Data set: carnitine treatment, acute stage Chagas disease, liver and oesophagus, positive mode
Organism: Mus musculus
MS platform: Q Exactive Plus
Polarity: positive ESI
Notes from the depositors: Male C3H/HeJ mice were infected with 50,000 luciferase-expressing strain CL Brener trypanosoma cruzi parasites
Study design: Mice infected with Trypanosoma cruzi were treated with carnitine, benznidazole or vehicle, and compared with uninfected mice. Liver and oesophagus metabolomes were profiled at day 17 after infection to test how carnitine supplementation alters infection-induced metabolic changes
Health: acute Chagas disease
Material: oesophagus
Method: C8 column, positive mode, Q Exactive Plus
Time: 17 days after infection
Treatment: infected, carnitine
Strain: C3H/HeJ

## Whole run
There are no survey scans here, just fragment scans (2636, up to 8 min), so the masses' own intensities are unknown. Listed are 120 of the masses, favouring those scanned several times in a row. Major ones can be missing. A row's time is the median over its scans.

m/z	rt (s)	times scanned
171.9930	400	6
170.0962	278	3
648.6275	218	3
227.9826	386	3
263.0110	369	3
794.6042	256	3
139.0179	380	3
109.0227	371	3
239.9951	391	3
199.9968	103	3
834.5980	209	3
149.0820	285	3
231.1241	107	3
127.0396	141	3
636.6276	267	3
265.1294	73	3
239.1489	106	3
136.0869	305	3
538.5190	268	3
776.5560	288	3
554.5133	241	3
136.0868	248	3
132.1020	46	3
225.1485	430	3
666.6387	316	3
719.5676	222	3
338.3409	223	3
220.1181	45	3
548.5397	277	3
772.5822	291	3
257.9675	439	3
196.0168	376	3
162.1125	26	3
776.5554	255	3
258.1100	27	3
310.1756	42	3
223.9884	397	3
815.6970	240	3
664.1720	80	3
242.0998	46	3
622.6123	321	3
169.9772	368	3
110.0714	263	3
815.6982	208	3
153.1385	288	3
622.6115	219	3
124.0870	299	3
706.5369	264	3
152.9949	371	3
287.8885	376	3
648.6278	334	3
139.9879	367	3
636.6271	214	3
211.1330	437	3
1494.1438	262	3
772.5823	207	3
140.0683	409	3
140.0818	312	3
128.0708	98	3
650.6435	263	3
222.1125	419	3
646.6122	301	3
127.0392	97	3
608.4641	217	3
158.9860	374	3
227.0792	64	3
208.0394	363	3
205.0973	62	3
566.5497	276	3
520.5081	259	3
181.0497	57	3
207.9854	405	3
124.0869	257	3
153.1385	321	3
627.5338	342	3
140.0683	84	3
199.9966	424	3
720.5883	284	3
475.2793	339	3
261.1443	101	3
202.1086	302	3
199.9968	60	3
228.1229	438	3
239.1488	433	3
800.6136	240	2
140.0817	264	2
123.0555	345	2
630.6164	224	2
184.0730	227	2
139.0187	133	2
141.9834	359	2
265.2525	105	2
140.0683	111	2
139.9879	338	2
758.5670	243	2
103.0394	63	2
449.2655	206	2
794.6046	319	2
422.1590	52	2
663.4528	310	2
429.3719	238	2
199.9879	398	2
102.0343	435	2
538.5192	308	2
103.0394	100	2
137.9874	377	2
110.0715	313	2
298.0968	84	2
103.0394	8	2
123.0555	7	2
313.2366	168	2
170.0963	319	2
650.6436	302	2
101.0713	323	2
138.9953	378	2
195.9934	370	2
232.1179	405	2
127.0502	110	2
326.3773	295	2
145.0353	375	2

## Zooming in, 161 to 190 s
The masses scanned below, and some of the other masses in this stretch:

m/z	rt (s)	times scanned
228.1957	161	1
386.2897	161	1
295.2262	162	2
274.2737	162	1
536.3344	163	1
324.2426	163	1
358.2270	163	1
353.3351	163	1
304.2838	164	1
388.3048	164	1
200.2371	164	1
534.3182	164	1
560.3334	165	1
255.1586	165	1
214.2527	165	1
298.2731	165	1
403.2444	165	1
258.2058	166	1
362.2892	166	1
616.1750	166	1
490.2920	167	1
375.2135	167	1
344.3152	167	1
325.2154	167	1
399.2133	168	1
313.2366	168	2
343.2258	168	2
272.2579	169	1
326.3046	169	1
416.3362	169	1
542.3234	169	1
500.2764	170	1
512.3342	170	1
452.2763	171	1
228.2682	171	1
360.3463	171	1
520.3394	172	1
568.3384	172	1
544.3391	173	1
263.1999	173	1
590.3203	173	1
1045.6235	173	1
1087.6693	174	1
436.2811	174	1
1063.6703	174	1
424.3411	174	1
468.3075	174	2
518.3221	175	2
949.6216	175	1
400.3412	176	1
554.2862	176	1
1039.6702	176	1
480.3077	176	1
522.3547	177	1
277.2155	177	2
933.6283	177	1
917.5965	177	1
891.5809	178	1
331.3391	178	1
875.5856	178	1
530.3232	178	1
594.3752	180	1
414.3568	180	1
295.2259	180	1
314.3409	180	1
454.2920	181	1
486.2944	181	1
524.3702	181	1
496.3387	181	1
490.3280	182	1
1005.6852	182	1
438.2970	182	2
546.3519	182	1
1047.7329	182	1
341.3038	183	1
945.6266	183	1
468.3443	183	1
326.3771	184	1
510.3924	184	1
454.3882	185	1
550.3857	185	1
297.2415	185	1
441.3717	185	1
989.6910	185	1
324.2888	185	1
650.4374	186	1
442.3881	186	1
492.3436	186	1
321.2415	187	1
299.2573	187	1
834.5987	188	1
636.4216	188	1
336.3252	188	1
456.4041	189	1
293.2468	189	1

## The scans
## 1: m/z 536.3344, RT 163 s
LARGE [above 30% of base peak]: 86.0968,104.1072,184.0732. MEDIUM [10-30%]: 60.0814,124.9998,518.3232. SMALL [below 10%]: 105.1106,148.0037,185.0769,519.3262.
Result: Likely formula C26H50NO8P ([M+H]+, ion C26H51NO8P+). (p = 0.97). Class: Glycerophospholipids.
Annotated peaks: 518.3232 C26H49NO7P+; 184.0732 C5H15NO4P+; 124.9998 C2H6O4P+; 104.1072 C5H14NO+; 86.0968 C5H12N+; 60.0814 C3H10N+

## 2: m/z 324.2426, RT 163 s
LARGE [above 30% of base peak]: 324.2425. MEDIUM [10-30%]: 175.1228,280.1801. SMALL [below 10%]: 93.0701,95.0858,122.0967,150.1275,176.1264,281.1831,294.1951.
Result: Likely 4-[4-(diethylamino)benzenecarboximidoyl]-N,N-diethylaniline, CCN(CC)c1ccc(C(=N)c2ccc(N(CC)CC)cc2)cc1 (C21H29N3, [M+H]+). (p = 0.76).
Annotated peaks: 324.2425 C21H30N3+ precursor; 280.1801 C18H22N3+; 175.1228 C11H15N2+; 150.1275 C10H16N+; 122.0967 C8H12N+; 95.0858 C7H11+; 93.0701 C7H9+
Candidates for C21H29N3 [M+H]+, with the chance of each: 4-[4-(diethylamino)benzenecarboximidoyl]-N,N-diethylaniline, CCN(CC)c1ccc(C(=N)c2ccc(N(CC)CC)cc2)cc1 (76%); something else (24%)

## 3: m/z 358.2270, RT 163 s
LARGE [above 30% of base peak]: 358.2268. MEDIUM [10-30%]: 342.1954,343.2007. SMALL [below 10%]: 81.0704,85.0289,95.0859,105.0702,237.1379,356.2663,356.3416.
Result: Best ion formula, uncertain: C24H28N3+. (p = 0.69).
Annotated peaks: 358.2268 C24H28N3+ precursor; 342.1954 C23H24N3+; 237.1379 C16H17N2+; 105.0702 C8H9+; 95.0859 C7H11+; 81.0704 C6H9+

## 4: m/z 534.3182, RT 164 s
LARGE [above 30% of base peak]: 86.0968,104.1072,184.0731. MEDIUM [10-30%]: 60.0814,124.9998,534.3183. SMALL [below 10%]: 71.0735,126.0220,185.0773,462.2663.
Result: Likely the lipid PC 18:2 (C26H48NO8P, [M+H]+). (p = 0.85).
Annotated peaks: 534.3183 C26H49NO8P+ precursor; 184.0731 C5H15NO4P+; 124.9998 C2H6O4P+; 104.1072 C5H14NO+; 86.0968 C5H12N+; 60.0814 C3H10N+

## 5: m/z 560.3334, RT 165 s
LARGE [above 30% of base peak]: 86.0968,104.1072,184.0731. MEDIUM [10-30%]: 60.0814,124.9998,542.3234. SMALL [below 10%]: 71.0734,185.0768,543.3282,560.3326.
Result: Likely formula C28H50NO8P ([M+H]+, ion C28H51NO8P+). (p = 0.99). Class: Glycerophospholipids.
Annotated peaks: 560.3326 C28H51NO8P+ precursor; 542.3234 C28H49NO7P+; 184.0731 C5H15NO4P+; 124.9998 C2H6O4P+; 104.1072 C5H14NO+; 86.0968 C5H12N+; 60.0814 C3H10N+

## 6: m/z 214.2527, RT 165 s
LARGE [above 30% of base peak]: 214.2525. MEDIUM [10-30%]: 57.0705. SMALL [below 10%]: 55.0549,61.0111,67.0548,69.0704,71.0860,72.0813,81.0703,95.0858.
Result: Best ion formula, uncertain: C14H32N+.

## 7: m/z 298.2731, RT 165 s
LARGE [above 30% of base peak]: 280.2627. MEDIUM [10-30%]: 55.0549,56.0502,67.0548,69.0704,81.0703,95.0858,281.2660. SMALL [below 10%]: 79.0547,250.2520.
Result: Likely the lipid SPB 18:2;O2 (C18H35NO2, [M+H]+). This scan alone may not settle the call. (p = 0.72).
Annotated peaks: 280.2627 C18H34NO+; 250.2520 C17H32N+; 95.0858 C7H11+; 81.0703 C6H9+; 79.0547 C6H7+; 69.0704 C5H9+; 67.0548 C5H7+; 56.0502 C3H6N+; 55.0549 C4H7+

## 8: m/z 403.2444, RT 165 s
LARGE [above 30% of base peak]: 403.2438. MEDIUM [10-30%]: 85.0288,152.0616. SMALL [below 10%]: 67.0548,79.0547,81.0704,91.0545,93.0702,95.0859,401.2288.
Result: Fragments with one fitting formula: 95.0859 C7H11+, 93.0702 C7H9+, 91.0545 C7H7+, 85.0288 C4H5O2+, 81.0704 C6H9+, 79.0547 C6H7+, 67.0548 C5H7+. Commonly read as 91.0545 (benzyl or tropylium), though other structures fit. Formula candidates: C19H35N2O7+, score 0.15. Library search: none.

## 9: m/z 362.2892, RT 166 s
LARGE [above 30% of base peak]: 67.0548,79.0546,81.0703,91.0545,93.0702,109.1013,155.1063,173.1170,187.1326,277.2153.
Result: Likely formula C19H36O5 ([M+NH4]+, ion C19H40NO5+). (p = 0.97).
Annotated peaks: 277.2153 C18H29O2+; 187.1326 C10H19O3+; 173.1170 C9H17O3+; 155.1063 C9H15O2+; 109.1013 C8H13+; 93.0702 C7H9+; 91.0545 C7H7+; 81.0703 C6H9+; 79.0546 C6H7+; 67.0548 C5H7+

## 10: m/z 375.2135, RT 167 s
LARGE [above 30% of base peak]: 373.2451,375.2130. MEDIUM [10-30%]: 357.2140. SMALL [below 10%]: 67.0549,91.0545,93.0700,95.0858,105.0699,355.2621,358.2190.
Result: Best ion formula, uncertain: C20H32NaO5+.

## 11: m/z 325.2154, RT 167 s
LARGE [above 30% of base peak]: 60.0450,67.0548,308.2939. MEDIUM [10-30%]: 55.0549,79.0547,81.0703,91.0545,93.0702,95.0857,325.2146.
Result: Best ion formula, uncertain: C22H29O2+.

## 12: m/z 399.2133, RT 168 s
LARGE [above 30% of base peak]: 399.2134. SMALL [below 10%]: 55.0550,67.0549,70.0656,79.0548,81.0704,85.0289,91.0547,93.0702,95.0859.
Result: Fragments with one fitting formula: 95.0859 C7H11+, 93.0702 C7H9+, 91.0547 C7H7+, 85.0289 C4H5O2+, 81.0704 C6H9+, 79.0548 C6H7+, 70.0656 C4H8N+, 67.0549 C5H7+, 55.0550 C4H7+. Commonly read as 91.0547 (benzyl or tropylium), 70.0656 (proline immonium), though other structures fit. Formula candidates: C19H31N2O7+, score 0.27. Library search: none.

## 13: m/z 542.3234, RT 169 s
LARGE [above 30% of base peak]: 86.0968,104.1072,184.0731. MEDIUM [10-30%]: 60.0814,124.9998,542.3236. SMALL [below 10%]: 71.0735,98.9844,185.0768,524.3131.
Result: Elutes with scan 5, and together they fit one molecule, C28H50NO8P, as [M+H]+ there and [M+H-H2O]+ here. Without that clue: Best ion formula, uncertain: C26H50NNaO7P+. This ion alone may not settle the call. (p = 0.89).
Annotated peaks: 542.3236 C26H50NNaO7P+ precursor; 104.1072 C5H14NO+; 86.0968 C5H12N+; 60.0814 C3H10N+

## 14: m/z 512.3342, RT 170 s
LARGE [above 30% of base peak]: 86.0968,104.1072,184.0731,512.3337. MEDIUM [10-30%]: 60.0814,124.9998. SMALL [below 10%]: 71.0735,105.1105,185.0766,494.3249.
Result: Tentatively the lipid LPC 16:0;O (C24H50NO8P, [M+H]+). (p = 0.98).
Annotated peaks: 512.3337 C24H51NO8P+ precursor; 494.3249 C24H49NO7P+; 184.0731 C5H15NO4P+; 124.9998 C2H6O4P+; 104.1072 C5H14NO+; 86.0968 C5H12N+; 60.0814 C3H10N+

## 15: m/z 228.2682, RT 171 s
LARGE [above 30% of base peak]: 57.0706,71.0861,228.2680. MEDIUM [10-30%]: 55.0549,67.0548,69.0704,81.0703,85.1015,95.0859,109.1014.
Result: Likely formula C15H30 ([M+NH4]+, ion C15H34N+). (p = 0.84).
Annotated peaks: 228.2680 C15H34N+ precursor; 85.1015 C6H13+; 71.0861 C5H11+; 69.0704 C5H9+; 57.0706 C4H9+; 55.0549 C4H7+

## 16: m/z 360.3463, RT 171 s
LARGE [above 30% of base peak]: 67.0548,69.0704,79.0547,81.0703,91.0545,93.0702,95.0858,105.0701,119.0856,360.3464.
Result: Formula candidates: C21H46NO3+, score 0.82. If C21H46NO3+: fragments: 119.0856 C9H11+, 105.0701 C8H9+, 95.0858 C7H11+, 93.0702 C7H9+, 91.0545 C7H7+, 81.0703 C6H9+, 79.0547 C6H7+, 69.0704 C5H9+, 67.0548 C5H7+. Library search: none.

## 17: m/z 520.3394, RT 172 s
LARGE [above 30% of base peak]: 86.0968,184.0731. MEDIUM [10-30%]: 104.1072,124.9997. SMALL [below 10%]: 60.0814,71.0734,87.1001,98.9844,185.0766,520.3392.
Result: [M+H]+ of LPC 18:2, C26H50NO7P (rule-based lipid annotation).
Annotated peaks: 520.3392 C26H51NO7P+ precursor; 184.0731 C5H15NO4P+; 124.9997 C2H6O4P+; 104.1072 C5H14NO+; 86.0968 C5H12N+; 60.0814 C3H10N+

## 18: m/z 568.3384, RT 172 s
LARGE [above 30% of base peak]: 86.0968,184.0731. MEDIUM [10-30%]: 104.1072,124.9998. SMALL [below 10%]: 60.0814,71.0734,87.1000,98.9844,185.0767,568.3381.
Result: [M+H]+ of LPC 22:6, C30H50NO7P (rule-based lipid annotation). Double-bond position and branching are not determined.
Annotated peaks: 568.3381 C30H51NO7P+ precursor; 184.0731 C5H15NO4P+; 124.9998 C2H6O4P+; 104.1072 C5H14NO+; 86.0968 C5H12N+; 60.0814 C3H10N+

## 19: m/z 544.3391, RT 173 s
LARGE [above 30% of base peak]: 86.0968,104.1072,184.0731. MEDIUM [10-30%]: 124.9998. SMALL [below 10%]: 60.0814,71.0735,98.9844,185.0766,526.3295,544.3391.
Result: Best ion formula, uncertain: C26H52NNaO7P+. (p = 0.86). Class: Glycerophospholipids. This ion alone may not settle the call.
Annotated peaks: 544.3391 C26H52NNaO7P+ precursor; 104.1072 C5H14NO+; 86.0968 C5H12N+; 60.0814 C3H10N+

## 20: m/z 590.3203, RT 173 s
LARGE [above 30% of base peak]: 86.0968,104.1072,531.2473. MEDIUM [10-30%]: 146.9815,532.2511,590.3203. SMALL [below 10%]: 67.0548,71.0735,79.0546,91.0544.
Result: Elutes with scan 18, and the two masses fit one molecule, C30H50NO7P, as [M+H]+ there and [M+Na]+ here. Tentatively the lipid LPC 22:6 (C30H50NO7P, [M+Na]+). (p = 0.70).
Annotated peaks: 590.3203 C30H50NNaO7P+ precursor; 531.2473 C27H41NaO7P+; 146.9815 C2H5NaO4P+; 104.1072 C5H14NO+; 91.0544 C7H7+; 86.0968 C5H12N+; 79.0546 C6H7+; 67.0548 C5H7+

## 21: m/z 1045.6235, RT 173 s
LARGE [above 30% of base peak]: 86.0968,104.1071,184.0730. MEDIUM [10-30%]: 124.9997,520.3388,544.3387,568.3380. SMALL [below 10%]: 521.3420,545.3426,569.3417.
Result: Fragments with one fitting formula: 104.1071 C5H14NO+, 86.0968 C5H12N+. Commonly read as 104.1071 (choline), though other structures fit. No formula scored well. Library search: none.

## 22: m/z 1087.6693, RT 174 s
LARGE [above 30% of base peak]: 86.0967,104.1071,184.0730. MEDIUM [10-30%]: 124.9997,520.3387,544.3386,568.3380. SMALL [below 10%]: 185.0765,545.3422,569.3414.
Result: Best ion formula, uncertain: C56H101N2O14P2+. (p = 0.59).
Annotated peaks: 184.0730 C5H15NO4P+; 124.9997 C2H6O4P+; 104.1071 C5H14NO+; 86.0967 C5H12N+

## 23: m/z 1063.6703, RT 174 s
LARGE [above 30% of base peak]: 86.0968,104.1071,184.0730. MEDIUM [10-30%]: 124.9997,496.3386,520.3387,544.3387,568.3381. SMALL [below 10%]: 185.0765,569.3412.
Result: Best ion formula, uncertain: C54H101N2O14P2+. (p = 0.51).
Annotated peaks: 184.0730 C5H15NO4P+; 124.9997 C2H6O4P+; 104.1071 C5H14NO+; 86.0968 C5H12N+

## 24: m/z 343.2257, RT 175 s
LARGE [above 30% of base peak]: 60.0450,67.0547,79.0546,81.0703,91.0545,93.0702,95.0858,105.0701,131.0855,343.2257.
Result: Fragments with one fitting formula: 131.0855 C10H11+, 105.0701 C8H9+, 95.0858 C7H11+, 93.0702 C7H9+, 91.0545 C7H7+, 81.0703 C6H9+, 79.0546 C6H7+, 67.0547 C5H7+, 60.0450 C2H6NO+. Commonly read as 91.0545 (benzyl or tropylium), though other structures fit. No formula scored well. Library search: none.

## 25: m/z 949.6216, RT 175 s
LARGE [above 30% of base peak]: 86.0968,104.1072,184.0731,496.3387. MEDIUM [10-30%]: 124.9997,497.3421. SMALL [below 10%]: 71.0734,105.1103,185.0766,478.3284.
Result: Fragments with one fitting formula: 104.1072 C5H14NO+, 86.0968 C5H12N+. Commonly read as 104.1072 (choline), though other structures fit. No formula scored well. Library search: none.

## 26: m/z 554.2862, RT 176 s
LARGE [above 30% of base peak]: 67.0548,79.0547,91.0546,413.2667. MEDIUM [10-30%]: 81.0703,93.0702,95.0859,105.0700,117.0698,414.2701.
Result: Mass differences fit C2H8NO4P to 413.2667. Fragments with one fitting formula: 117.0698 C9H9+, 105.0700 C8H9+, 95.0859 C7H11+, 93.0702 C7H9+, 91.0546 C7H7+, 81.0703 C6H9+, 79.0547 C6H7+, 67.0548 C5H7+. Commonly read as 91.0546 (benzyl or tropylium), though other structures fit. No formula scored well. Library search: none.

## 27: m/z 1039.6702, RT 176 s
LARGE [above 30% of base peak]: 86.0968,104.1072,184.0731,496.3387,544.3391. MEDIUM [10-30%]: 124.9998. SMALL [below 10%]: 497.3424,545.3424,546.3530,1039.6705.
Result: Appears at about the same time as scan 17, and the two masses fit one molecule, C26H50NO7P, as [M+H]+ there and [2M+H]+ here. So this ion is probably C52H101N2O14P2+.
Annotated peaks: 1039.6705 C52H101N2O14P2+ precursor; 184.0731 C5H15NO4P+; 124.9998 C2H6O4P+; 104.1072 C5H14NO+; 86.0968 C5H12N+

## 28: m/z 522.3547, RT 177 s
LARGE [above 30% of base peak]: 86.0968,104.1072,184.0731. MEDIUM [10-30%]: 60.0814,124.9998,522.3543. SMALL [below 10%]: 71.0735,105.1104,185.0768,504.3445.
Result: Fragments are those of a lysophosphatidylcholine. Mass fits LPC 18:1, C26H52NO7P, as [M+H]+.
Annotated peaks: 522.3543 C26H53NO7P+ precursor; 184.0731 C5H15NO4P+; 124.9998 C2H6O4P+; 104.1072 C5H14NO+; 86.0968 C5H12N+; 60.0814 C3H10N+

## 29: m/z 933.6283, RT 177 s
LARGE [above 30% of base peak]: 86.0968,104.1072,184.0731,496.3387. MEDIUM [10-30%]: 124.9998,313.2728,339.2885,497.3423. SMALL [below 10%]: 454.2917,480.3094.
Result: Fragments with one fitting formula: 104.1072 C5H14NO+, 86.0968 C5H12N+. Commonly read as 104.1072 (choline), though other structures fit. No formula scored well. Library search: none.

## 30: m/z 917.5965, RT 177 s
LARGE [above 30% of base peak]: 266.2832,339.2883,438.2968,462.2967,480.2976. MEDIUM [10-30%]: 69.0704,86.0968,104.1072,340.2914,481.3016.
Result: Fragments with one fitting formula: 104.1072 C5H14NO+, 86.0968 C5H12N+, 69.0704 C5H9+. Commonly read as 104.1072 (choline), though other structures fit. No formula scored well. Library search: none.

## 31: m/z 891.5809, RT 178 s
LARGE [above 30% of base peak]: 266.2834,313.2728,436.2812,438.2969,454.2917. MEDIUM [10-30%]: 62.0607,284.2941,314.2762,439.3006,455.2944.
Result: Fragments with one fitting formula: 62.0607 C2H8NO+. No formula scored well. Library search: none.

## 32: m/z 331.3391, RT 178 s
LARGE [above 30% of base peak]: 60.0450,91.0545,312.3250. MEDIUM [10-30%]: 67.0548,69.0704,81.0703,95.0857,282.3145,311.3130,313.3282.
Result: Fragments with one fitting formula: 95.0857 C7H11+, 91.0545 C7H7+, 81.0703 C6H9+, 69.0704 C5H9+, 67.0548 C5H7+, 60.0450 C2H6NO+. Commonly read as 91.0545 (benzyl or tropylium), though other structures fit. No formula scored well. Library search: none.

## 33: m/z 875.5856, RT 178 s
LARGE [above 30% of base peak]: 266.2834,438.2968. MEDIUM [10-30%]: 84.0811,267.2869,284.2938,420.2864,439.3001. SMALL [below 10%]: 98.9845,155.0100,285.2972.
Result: Best ion formula, uncertain: C42H89N2O12P2+. (p = 0.58).
Annotated peaks: 438.2968 C21H45NO6P+; 420.2864 C21H43NO5P+; 284.2938 C18H38NO+; 266.2834 C18H36N+; 155.0100 C3H8O5P+; 98.9845 H4O4P+; 84.0811 C5H10N+

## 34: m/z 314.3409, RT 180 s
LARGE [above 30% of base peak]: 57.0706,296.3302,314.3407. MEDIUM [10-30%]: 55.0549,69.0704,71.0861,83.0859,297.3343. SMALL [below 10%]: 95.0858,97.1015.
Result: Tentatively the lipid SPB 20:0;O (C20H43NO, [M+H]+). (p = 0.63).
Annotated peaks: 314.3407 C20H44NO+ precursor; 296.3302 C20H42N+; 97.1015 C7H13+; 95.0858 C7H11+; 83.0859 C6H11+; 71.0861 C5H11+; 69.0704 C5H9+; 57.0706 C4H9+; 55.0549 C4H7+

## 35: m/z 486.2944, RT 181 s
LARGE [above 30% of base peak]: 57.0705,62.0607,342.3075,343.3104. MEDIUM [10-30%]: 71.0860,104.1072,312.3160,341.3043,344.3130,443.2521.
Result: Likely formula C23H46NO6P ([M+Na]+, ion C23H46NNaO6P+). (p = 0.73).
Annotated peaks: 443.2521 C21H41NaO6P+; 341.3043 C21H41O3+; 104.1072 C5H14NO+; 71.0860 C5H11+; 62.0607 C2H8NO+; 57.0705 C4H9+

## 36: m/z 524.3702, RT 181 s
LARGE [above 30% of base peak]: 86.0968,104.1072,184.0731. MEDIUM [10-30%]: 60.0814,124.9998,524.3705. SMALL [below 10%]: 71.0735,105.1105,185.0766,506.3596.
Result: [M+H]+ of LPC 18:0, C26H54NO7P (rule-based lipid annotation).
Annotated peaks: 524.3705 C26H55NO7P+ precursor; 506.3596 C26H53NO6P+; 184.0731 C5H15NO4P+; 124.9998 C2H6O4P+; 104.1072 C5H14NO+; 86.0968 C5H12N+; 60.0814 C3H10N+

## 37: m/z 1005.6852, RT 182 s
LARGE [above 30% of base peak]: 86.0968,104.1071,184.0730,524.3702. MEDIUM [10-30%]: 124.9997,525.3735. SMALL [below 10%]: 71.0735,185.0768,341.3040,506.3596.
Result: Fragments with one fitting formula: 104.1071 C5H14NO+, 86.0968 C5H12N+. Commonly read as 104.1071 (choline), though other structures fit. No formula scored well. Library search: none.

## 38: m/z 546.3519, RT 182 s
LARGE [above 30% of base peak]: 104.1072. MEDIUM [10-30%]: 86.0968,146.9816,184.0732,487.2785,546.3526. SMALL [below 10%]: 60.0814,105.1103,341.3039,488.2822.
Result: Appears at about the same time as scan 36, and the two masses fit one molecule, C26H54NO7P, as [M+H]+ there and [M+Na]+ here. That would make the ion C26H54NNaO7P+.
Annotated peaks: 546.3526 C26H54NNaO7P+ precursor; 487.2785 C23H45NaO7P+; 341.3039 C21H41O3+; 146.9816 C2H5NaO4P+; 104.1072 C5H14NO+; 86.0968 C5H12N+; 60.0814 C3H10N+

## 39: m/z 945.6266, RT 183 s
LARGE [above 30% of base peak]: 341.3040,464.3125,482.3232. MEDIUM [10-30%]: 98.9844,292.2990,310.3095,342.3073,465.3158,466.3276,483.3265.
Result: Best ion formula, uncertain: C46H95N2O13P2+. This ion alone may not settle the call. (p = 0.78).
Annotated peaks: 466.3276 C23H49NO6P+; 464.3125 C23H47NO6P+; 341.3040 C21H41O3+; 310.3095 C20H40NO+; 292.2990 C20H38N+; 98.9844 H4O4P+

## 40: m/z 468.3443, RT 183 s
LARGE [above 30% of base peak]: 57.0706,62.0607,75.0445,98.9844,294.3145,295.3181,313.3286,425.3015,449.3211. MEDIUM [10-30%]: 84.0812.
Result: Likely the lipid LPE O-18:0 (C23H50NO6P, [M+H]+). (p = 0.87).
Annotated peaks: 425.3015 C21H46O6P+; 294.3145 C20H40N+; 98.9844 H4O4P+; 84.0812 C5H10N+; 75.0445 C3H7O2+; 62.0607 C2H8NO+; 57.0706 C4H9+

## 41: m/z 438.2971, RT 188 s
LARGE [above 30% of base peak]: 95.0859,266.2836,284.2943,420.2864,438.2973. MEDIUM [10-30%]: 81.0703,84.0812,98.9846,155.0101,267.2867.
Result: Likely the lipid LPE O-16:1 (C21H44NO6P, [M+H]+). (p = 0.89).
Annotated peaks: 438.2973 C21H45NO6P+ precursor; 420.2864 C21H43NO5P+; 284.2943 C18H38NO+; 266.2836 C18H36N+; 155.0101 C3H8O5P+; 98.9846 H4O4P+; 95.0859 C7H11+; 84.0812 C5H10N+; 81.0703 C6H9+

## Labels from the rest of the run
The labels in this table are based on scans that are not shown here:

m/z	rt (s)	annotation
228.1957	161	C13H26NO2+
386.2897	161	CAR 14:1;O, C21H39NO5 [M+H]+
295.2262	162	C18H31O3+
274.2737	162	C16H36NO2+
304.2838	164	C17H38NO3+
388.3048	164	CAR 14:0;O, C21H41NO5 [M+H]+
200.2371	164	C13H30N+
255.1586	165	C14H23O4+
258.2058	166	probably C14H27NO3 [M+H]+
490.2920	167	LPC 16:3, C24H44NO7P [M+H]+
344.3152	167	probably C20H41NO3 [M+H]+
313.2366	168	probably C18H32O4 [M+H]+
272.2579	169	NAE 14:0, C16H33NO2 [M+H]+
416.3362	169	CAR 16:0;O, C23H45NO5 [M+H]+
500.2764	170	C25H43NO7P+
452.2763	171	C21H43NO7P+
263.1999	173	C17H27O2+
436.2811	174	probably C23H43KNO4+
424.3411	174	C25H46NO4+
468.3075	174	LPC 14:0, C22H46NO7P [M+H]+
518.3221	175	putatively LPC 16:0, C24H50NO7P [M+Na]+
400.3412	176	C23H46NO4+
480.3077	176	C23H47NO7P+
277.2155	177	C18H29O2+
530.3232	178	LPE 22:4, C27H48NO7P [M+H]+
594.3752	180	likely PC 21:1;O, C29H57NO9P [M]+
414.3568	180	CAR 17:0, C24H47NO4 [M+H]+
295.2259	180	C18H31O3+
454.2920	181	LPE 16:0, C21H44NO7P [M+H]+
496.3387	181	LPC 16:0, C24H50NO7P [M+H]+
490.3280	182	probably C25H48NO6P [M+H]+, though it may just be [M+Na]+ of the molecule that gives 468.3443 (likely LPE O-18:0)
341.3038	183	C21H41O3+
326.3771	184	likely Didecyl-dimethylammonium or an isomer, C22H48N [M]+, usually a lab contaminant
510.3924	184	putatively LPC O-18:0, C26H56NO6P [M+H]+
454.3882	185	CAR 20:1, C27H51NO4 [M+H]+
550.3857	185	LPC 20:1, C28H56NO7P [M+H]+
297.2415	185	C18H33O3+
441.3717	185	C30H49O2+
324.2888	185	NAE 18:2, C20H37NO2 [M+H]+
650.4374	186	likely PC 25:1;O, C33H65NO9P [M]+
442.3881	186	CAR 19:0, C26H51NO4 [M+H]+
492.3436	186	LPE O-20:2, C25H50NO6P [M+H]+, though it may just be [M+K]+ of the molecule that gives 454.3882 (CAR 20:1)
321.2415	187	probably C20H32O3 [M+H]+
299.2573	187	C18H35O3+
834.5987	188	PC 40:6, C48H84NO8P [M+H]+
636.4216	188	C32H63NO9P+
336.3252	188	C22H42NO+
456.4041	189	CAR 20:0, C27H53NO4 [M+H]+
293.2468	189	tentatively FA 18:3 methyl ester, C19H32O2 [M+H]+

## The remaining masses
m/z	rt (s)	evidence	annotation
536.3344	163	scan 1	probably C26H50NO8P [M+H]+
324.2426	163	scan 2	likely 4-[4-(diethylamino)benzenecarboximidoyl]-N,N-diethylaniline, C21H29N3 [M+H]+, usually a lab contaminant
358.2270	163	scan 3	tentatively C24H28N3+
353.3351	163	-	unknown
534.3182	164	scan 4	likely PC 18:2, C26H48NO8P [M+H]+
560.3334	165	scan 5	probably C28H50NO8P [M+H]+
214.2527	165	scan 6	tentatively C14H32N+
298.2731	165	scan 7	likely SPB 18:2;O2, C18H35NO2 [M+H]+
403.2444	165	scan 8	unknown
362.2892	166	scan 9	probably C19H36O5 [M+NH4]+
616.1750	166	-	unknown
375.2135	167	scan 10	tentatively C20H32NaO5+
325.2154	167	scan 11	tentatively C22H29O2+
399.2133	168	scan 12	unknown
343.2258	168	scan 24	unknown
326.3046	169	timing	probably [M+H-H2O]+ of the molecule that gives 344.3152 (C20H41NO3)
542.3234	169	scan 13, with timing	probably [M+Na]+ of the molecule that gives 520.3394 (LPC 18:2)
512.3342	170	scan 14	tentatively LPC 16:0;O, C24H50NO8P [M+H]+
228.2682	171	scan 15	probably C15H30 [M+NH4]+
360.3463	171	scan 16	unknown
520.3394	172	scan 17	LPC 18:2, C26H50NO7P [M+H]+
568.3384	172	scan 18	LPC 22:6, C30H50NO7P [M+H]+
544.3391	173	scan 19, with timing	probably [M+Na]+ of the molecule that gives 522.3547 (LPC 18:1)
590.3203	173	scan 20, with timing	probably [M+Na]+ of the molecule that gives 568.3384 (LPC 22:6)
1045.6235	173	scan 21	unknown
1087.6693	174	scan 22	tentatively C56H101N2O14P2+
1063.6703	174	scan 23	tentatively C54H101N2O14P2+
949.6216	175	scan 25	unknown
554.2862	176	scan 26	unknown
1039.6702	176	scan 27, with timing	probably [2M+H]+ of the molecule that gives 520.3394 (LPC 18:2)
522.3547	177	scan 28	LPC 18:1, C26H52NO7P [M+H]+
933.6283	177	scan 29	unknown
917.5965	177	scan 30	unknown
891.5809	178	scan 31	unknown
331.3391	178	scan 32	unknown
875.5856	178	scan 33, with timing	probably [2M+H]+ of the molecule that gives 438.2970 (likely LPE O-16:1)
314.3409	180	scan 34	tentatively SPB 20:0;O, C20H43NO [M+H]+
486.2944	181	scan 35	probably C23H46NO6P [M+Na]+
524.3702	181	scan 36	LPC 18:0, C26H54NO7P [M+H]+
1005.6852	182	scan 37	unknown
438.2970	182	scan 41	likely LPE O-16:1, C21H44NO6P [M+H]+
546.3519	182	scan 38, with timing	probably [M+Na]+ of the molecule that gives 524.3702 (LPC 18:0)
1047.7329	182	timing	probably [2M+H]+ of the molecule that gives 524.3702 (LPC 18:0)
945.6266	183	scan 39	tentatively C46H95N2O13P2+
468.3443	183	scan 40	likely LPE O-18:0, C23H50NO6P [M+H]+
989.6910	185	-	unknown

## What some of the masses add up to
- At 167 s, 2 masses probably come from one molecule, C20H41NO3: 344.3152 [M+H]+ and 326.3046 [M+H-H2O]+.
- At 172 s, 3 masses probably come from one molecule, LPC 18:2 (C26H50NO7P): 520.3394 [M+H]+, 542.3234 [M+Na]+ and 1039.6702 [2M+H]+.
- At 172 s, 2 masses probably come from one molecule, LPC 22:6 (C30H50NO7P): 568.3384 [M+H]+ and 590.3203 [M+Na]+.
- At 177 s, 2 masses probably come from one molecule, LPC 18:1 (C26H52NO7P): 522.3547 [M+H]+ and 544.3391 [M+Na]+.
- At 181 s, 3 masses probably come from one molecule, LPC 18:0 (C26H54NO7P): 524.3702 [M+H]+, 546.3519 [M+Na]+ and 1047.7329 [2M+H]+.
- At 182 s, 2 masses probably come from one molecule, likely LPE O-16:1 (C21H44NO6P): 438.2970 [M+H]+ and 875.5856 [2M+H]+.